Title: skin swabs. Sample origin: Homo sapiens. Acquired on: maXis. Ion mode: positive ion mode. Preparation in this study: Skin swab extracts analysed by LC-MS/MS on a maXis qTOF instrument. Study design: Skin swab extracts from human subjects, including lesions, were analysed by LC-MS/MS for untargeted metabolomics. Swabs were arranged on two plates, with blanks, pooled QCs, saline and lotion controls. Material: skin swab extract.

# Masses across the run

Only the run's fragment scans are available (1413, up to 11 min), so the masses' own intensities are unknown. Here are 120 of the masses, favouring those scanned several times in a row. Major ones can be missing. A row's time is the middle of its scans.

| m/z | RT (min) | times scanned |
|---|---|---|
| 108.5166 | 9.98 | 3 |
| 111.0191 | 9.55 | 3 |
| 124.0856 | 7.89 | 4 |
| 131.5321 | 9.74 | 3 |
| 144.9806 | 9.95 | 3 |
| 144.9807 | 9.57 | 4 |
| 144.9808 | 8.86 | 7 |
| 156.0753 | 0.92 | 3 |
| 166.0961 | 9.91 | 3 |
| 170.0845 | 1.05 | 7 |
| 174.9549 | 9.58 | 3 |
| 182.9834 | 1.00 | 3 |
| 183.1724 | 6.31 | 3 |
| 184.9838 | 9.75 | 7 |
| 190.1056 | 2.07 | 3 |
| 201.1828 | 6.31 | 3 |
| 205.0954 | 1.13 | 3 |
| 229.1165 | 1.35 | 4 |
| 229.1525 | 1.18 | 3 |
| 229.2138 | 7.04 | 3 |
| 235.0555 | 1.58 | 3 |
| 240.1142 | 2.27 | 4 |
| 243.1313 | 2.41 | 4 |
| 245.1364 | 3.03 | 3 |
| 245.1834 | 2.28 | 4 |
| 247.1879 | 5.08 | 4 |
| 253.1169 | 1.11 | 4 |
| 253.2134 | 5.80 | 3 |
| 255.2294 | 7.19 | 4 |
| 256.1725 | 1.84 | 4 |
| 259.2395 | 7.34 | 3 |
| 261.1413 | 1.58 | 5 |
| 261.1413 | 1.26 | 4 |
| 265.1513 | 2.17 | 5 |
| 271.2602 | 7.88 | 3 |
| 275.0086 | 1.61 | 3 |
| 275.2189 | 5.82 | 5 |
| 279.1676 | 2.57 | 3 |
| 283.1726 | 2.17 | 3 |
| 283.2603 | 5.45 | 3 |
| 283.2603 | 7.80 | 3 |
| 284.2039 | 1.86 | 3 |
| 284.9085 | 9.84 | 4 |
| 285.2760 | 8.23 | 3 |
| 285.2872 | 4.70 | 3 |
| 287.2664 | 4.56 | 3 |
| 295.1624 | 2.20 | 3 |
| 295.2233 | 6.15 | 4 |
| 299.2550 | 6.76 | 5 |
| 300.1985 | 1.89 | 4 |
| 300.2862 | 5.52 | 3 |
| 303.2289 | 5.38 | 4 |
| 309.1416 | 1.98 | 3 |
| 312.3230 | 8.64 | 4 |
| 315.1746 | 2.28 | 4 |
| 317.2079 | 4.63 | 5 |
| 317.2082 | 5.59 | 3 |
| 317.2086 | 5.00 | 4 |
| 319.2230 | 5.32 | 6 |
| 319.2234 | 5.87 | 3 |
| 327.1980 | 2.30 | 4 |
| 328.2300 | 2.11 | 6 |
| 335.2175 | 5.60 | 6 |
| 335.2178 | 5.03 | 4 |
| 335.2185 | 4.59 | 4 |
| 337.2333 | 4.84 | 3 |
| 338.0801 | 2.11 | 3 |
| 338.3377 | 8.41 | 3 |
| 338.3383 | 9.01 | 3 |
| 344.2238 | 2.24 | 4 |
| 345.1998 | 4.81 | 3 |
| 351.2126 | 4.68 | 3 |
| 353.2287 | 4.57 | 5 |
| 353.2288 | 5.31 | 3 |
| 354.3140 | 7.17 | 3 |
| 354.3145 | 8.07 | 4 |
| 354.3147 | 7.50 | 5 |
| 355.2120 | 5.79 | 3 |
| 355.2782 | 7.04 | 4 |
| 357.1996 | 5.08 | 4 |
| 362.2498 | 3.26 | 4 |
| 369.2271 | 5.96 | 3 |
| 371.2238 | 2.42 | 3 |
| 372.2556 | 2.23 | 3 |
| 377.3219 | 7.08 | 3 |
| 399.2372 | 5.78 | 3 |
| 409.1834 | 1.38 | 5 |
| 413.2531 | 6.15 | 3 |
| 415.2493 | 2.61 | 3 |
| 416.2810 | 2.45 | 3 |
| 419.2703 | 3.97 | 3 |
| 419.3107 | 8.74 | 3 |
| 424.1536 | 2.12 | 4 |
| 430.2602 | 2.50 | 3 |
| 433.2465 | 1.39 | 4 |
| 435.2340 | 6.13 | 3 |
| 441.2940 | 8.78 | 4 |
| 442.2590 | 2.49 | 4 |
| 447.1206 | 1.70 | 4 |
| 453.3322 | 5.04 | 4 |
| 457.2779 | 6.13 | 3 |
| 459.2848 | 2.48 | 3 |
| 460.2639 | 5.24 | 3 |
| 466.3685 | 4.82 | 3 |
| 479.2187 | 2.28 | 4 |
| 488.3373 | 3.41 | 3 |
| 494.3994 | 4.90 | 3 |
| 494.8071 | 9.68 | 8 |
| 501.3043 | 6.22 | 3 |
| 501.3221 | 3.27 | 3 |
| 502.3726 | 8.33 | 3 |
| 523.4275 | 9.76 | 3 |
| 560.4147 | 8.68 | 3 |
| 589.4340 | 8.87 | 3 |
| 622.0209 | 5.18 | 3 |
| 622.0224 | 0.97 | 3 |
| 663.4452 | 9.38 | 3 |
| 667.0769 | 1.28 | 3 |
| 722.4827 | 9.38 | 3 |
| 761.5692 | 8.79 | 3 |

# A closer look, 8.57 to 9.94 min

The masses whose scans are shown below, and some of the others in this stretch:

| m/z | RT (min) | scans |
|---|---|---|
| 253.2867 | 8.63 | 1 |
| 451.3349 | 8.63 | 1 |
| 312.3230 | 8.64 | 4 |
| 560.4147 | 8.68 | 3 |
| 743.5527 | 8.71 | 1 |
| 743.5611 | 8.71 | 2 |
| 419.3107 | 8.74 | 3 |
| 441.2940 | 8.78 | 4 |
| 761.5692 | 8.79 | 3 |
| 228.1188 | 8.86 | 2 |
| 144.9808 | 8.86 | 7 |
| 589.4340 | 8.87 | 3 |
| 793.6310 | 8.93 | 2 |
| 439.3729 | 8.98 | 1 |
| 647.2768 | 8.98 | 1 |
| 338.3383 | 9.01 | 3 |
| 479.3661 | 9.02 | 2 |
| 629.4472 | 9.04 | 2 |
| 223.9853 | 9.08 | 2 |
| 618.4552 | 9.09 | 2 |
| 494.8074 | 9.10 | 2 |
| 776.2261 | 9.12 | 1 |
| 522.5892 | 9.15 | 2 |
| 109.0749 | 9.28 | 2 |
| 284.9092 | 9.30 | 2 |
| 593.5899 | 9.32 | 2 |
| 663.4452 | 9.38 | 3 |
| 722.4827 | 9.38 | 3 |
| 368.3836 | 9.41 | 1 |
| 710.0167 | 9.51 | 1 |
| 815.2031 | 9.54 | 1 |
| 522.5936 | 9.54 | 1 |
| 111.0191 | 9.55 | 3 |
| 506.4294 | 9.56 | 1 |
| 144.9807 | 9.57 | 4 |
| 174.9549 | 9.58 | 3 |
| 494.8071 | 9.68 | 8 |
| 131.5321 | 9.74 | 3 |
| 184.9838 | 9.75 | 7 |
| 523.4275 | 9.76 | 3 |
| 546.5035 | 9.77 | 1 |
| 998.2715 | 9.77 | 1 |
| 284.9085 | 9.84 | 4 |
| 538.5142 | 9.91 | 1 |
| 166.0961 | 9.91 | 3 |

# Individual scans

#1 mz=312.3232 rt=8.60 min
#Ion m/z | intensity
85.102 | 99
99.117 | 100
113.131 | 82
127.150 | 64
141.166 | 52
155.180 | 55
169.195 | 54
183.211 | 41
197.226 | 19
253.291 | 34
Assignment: Ion formula C20H42NO+; adduct and structure open. Estimated probability 0.98.
Peak formulas, by exact mass: 253.291: C18H37+ (loss of C2H5NO); 197.226: C14H29+; 183.211: C13H27+; 169.195: C12H25+; 155.180: C11H23+; 127.150: C9H19+; 113.131: C8H17+; 99.117: C7H15+; 85.102: C6H13+

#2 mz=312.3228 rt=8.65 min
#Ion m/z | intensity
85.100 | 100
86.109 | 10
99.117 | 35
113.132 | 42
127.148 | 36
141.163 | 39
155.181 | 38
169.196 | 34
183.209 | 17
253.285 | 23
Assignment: Ion formula C20H42NO+; adduct and structure open. Estimated probability 0.98.
Peak formulas, by exact mass: 183.209: C13H27+; 169.196: C12H25+; 155.181: C11H23+; 141.163: C10H21+; 127.148: C9H19+; 113.132: C8H17+; 99.117: C7H15+; 85.100: C6H13+

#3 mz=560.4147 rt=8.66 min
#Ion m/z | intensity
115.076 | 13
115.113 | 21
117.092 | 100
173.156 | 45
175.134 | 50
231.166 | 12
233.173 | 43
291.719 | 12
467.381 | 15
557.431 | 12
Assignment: Ion formula probably C30H58NO8+. Estimated probability 0.54.
Peak formulas, by exact mass: 233.173: C12H25O4+; 175.134: C9H19O3+; 117.092: C6H13O2+; 115.113: C7H15O+; 115.076: C6H11O2+

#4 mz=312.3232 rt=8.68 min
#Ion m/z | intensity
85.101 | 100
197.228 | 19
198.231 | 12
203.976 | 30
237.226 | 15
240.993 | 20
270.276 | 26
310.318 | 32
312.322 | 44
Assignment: Ion formula probably C20H42NO+. A better scan would help confirm this. Estimated probability 0.89.
Peak formulas, by exact mass: 270.276: C17H36NO+ (loss of C3H6); 197.228: C14H29+; 85.101: C6H13+

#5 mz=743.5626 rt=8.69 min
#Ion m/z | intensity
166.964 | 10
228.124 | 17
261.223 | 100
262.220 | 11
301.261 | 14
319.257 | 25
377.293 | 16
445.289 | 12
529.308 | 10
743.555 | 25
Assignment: No formula scored well. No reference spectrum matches.

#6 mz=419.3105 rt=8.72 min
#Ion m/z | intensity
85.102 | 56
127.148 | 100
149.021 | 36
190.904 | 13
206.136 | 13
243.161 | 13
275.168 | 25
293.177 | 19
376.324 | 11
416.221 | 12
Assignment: Tentatively Diisononyl phthalate, CC(C)CCCCCCOC(=O)c1ccccc1C(=O)OCCCCCCC(C)C or a related isomer (C26H42O4, [M+H]+). Estimated probability 0.56. Likely class: Benzene and substituted derivatives. A better scan would help confirm this.
Possible structures for C26H42O4 [M+H]+ (probability): Diisononyl phthalate, CC(C)CCCCCCOC(=O)c1ccccc1C(=O)OCCCCCCC(C)C, p=35%; Bis(3,5,5-trimethylhexyl) phthalate, CC(CCOC(=O)c1ccccc1C(=O)OCCC(C)CC(C)(C)C)CC(C)(C)C, p=5%; Di(2,6-dimethyl-4-heptyl) phthalate, CC(C)CC(CC(C)C)OC(=O)c1ccccc1C(=O)OC(CC(C)C)CC(C)C, p=3%; bis(4,6-dimethylheptyl) benzene-1,2-dicarboxylate, CC(C)CC(C)CCCOC(=O)c1ccccc1C(=O)OCCCC(C)CC(C)C, p=3%; not listed, p=54%
Peak formulas, by exact mass: 293.177: C17H25O4+; 243.161: C13H23O4+; 149.021: C8H5O3+; 127.148: C9H19+; 85.102: C6H13+

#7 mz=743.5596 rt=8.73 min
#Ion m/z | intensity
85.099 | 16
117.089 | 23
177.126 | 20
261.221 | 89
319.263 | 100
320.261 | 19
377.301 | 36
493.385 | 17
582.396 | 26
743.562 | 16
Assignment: Ion formula probably C42H80O8P+. Another ion of the same compound would help confirm this. Estimated probability 0.52.
Peak formulas, by exact mass: 743.562: C42H80O8P+ precursor; 377.301: C24H41O3+; 319.263: C21H35O2+; 261.221: C18H29O+; 177.126: C12H17O+; 117.089: C6H13O2+; 85.099: C6H13+

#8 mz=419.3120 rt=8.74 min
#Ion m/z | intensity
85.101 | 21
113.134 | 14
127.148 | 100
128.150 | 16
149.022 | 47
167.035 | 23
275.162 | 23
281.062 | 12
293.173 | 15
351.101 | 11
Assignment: [M+H]+ of C26H42O4; probably Diisononyl phthalate, CC(C)CCCCCCOC(=O)c1ccccc1C(=O)OCCCCCCC(C)C or a near isomer. Estimated probability 0.74. Likely class: Benzene and substituted derivatives.
Possible structures for C26H42O4 [M+H]+ (probability): Diisononyl phthalate, CC(C)CCCCCCOC(=O)c1ccccc1C(=O)OCCCCCCC(C)C, p=38%; Bis(3,5,5-trimethylhexyl) phthalate, CC(CCOC(=O)c1ccccc1C(=O)OCCC(C)CC(C)(C)C)CC(C)(C)C, p=14%; bis(3,3-dimethylheptan-2-yl) benzene-1,2-dicarboxylate, CCCCC(C)(C)C(C)OC(=O)c1ccccc1C(=O)OC(C)C(C)(C)CCCC, p=7%; bis(4,5,5-trimethylhexyl) benzene-1,2-dicarboxylate, CC(CCCOC(=O)c1ccccc1C(=O)OCCCC(C)C(C)(C)C)C(C)(C)C, p=4%; bis(4,6-dimethylheptyl) benzene-1,2-dicarboxylate, CC(C)CC(C)CCCOC(=O)c1ccccc1C(=O)OCCCC(C)CC(C)C, p=3%; not listed, p=34%
Peak formulas, by exact mass: 293.173: C17H25O4+; 275.162: C17H23O3+; 167.035: C8H7O4+; 149.022: C8H5O3+; 127.148: C9H19+; 113.134: C8H17+; 85.101: C6H13+

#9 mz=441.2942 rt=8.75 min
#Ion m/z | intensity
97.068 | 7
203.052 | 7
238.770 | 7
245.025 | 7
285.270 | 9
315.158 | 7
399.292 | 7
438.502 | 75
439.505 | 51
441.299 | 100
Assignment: Comes out with scan 8, and together they fit one molecule, C26H42O4, as [M+H]+ there and [M+Na]+ here. So this ion is probably C26H42NaO4+.

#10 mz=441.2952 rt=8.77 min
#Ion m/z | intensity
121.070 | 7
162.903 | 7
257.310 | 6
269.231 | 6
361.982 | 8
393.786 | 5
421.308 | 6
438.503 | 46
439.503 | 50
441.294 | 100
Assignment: Elutes with scan 8, and together they fit one molecule, C26H42O4, as [M+H]+ there and [M+Na]+ here. The ion is then C26H42NaO4+.

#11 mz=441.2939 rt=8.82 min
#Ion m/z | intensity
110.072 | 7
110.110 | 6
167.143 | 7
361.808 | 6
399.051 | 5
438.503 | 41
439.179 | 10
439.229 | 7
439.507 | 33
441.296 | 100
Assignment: Appears at about the same time as scan 8, and together they fit one molecule, C26H42O4, as [M+H]+ there and [M+Na]+ here. The ion is then C26H42NaO4+.

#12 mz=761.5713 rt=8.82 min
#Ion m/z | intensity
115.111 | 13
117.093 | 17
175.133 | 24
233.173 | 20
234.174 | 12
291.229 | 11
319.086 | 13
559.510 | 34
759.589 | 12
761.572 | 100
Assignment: Low-mass fragments fit 117.093 C6H13O2+. No formula scored well. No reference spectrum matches.

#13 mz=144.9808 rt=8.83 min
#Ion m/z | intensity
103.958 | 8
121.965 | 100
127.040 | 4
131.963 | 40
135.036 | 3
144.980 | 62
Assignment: Reads as inorganic or metal-containing ion. Estimated probability 0.80.

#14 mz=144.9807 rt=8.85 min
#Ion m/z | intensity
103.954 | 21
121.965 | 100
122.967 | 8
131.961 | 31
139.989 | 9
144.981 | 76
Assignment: Reads as inorganic or metal-containing ion. Estimated probability 0.80.

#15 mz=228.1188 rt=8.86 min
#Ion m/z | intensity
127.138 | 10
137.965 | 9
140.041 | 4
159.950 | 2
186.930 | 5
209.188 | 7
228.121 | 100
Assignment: Ion formula probably C9H19NNaO4+. Another ion of the same compound would help confirm this.

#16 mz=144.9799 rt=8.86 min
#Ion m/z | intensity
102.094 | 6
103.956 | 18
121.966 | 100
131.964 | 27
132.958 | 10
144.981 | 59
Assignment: Reads as inorganic or metal-containing ion. Estimated probability 0.80.

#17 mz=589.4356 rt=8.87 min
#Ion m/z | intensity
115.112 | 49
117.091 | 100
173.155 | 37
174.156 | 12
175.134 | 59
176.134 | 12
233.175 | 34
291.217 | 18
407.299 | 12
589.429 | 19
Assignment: Low-mass fragments fit 173.155 C10H21O2+. No formula scored well. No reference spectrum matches.

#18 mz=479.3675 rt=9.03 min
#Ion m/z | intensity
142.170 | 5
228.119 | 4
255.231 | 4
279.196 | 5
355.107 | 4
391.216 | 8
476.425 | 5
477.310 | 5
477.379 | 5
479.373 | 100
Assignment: Ion formula probably C27H52NaO5+. Another ion of the same compound would help confirm this.

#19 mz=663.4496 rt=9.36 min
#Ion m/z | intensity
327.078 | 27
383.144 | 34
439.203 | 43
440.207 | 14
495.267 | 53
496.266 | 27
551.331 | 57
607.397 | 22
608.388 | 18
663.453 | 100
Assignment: Tentative: Tris(2,4-di-tert-butylphenyl)phosphate (C42H63O4P, [M+H]+), c1(C(C)(C)C)ccc(OP(=O)(Oc2ccc(C(C)(C)C)cc2C(C)(C)C)Oc2ccc(C(C)(C)C)cc2C(C)(C)C)c(C(C)(C)C)c1, or a close isomer. (Organic phosphoric acids and derivatives).
Peak formulas, by exact mass: 663.453: C42H64O4P+ precursor; 607.397: C38H56O4P+ (loss of C4H8); 551.331: C34H48O4P+; 495.267: C30H40O4P+; 439.203: C26H32O4P+; 383.144: C22H24O4P+

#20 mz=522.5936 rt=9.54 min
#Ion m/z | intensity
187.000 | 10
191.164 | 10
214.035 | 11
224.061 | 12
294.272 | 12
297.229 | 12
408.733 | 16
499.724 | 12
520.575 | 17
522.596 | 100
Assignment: Ion formula probably C36H76N+. A better scan would help confirm this.

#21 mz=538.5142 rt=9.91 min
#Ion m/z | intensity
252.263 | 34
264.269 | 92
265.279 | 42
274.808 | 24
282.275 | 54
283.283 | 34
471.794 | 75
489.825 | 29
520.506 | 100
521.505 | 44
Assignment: Ion formula probably C34H68NO3+. Much of the strong signal is not assigned to this ion.

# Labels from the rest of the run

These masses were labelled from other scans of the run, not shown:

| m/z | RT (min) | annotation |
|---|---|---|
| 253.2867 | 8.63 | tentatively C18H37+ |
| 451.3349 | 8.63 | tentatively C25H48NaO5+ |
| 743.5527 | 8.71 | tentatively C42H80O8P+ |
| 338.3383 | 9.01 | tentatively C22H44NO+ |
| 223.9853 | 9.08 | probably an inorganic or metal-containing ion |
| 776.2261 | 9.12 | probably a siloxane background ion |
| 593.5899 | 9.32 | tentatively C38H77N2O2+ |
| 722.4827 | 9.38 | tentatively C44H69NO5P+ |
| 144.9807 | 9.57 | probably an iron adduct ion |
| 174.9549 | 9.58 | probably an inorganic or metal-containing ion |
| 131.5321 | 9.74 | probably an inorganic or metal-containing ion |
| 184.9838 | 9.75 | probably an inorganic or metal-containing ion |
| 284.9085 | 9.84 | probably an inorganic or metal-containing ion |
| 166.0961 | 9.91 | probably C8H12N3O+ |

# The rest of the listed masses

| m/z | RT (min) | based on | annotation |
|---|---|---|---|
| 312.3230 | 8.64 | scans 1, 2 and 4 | C20H42NO+ |
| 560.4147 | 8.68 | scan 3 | tentatively C30H58NO8+ |
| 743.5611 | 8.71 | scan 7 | tentatively C42H80O8P+ |
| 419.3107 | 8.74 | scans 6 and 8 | likely Diisononyl phthalate or an isomer, C26H42O4 [M+H]+, usually a lab contaminant |
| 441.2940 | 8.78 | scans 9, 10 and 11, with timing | probably [M+Na]+ of the molecule that gives 419.3107 (likely Diisononyl phthalate or an isomer), usually a lab contaminant |
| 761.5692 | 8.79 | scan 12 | unassigned |
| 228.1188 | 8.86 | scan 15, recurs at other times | tentatively C9H19NNaO4+ (perhaps background, or a peak's tail) |
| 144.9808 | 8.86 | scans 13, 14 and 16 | probably an inorganic or metal-containing ion |
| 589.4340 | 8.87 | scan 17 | unassigned |
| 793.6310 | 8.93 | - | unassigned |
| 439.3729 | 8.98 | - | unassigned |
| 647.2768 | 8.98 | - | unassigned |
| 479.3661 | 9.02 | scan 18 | tentatively C27H52NaO5+ |
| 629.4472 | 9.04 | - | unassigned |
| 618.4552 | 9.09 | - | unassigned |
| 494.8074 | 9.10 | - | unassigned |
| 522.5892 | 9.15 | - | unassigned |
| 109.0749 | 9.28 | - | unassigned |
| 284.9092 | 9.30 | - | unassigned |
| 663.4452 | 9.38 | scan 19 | tentatively Tris(2,4-di-tert-butylphenyl)phosphate or an isomer, C42H63O4P [M+H]+, usually a lab contaminant |
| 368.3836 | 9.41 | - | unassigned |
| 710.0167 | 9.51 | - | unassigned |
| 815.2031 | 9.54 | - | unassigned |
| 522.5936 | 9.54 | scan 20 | tentatively C36H76N+ |
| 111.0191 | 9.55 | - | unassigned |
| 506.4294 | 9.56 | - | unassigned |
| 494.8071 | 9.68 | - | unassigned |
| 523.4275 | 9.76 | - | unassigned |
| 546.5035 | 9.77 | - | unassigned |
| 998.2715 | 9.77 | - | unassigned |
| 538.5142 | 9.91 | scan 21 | tentatively C34H68NO3+ (the spectrum may be mixed) |

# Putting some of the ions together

- At 8.74 min, 2 masses probably come from one molecule, likely Diisononyl phthalate or an isomer (C26H42O4), usually a lab contaminant: 419.3107 [M+H]+ and 441.2940 [M+Na]+.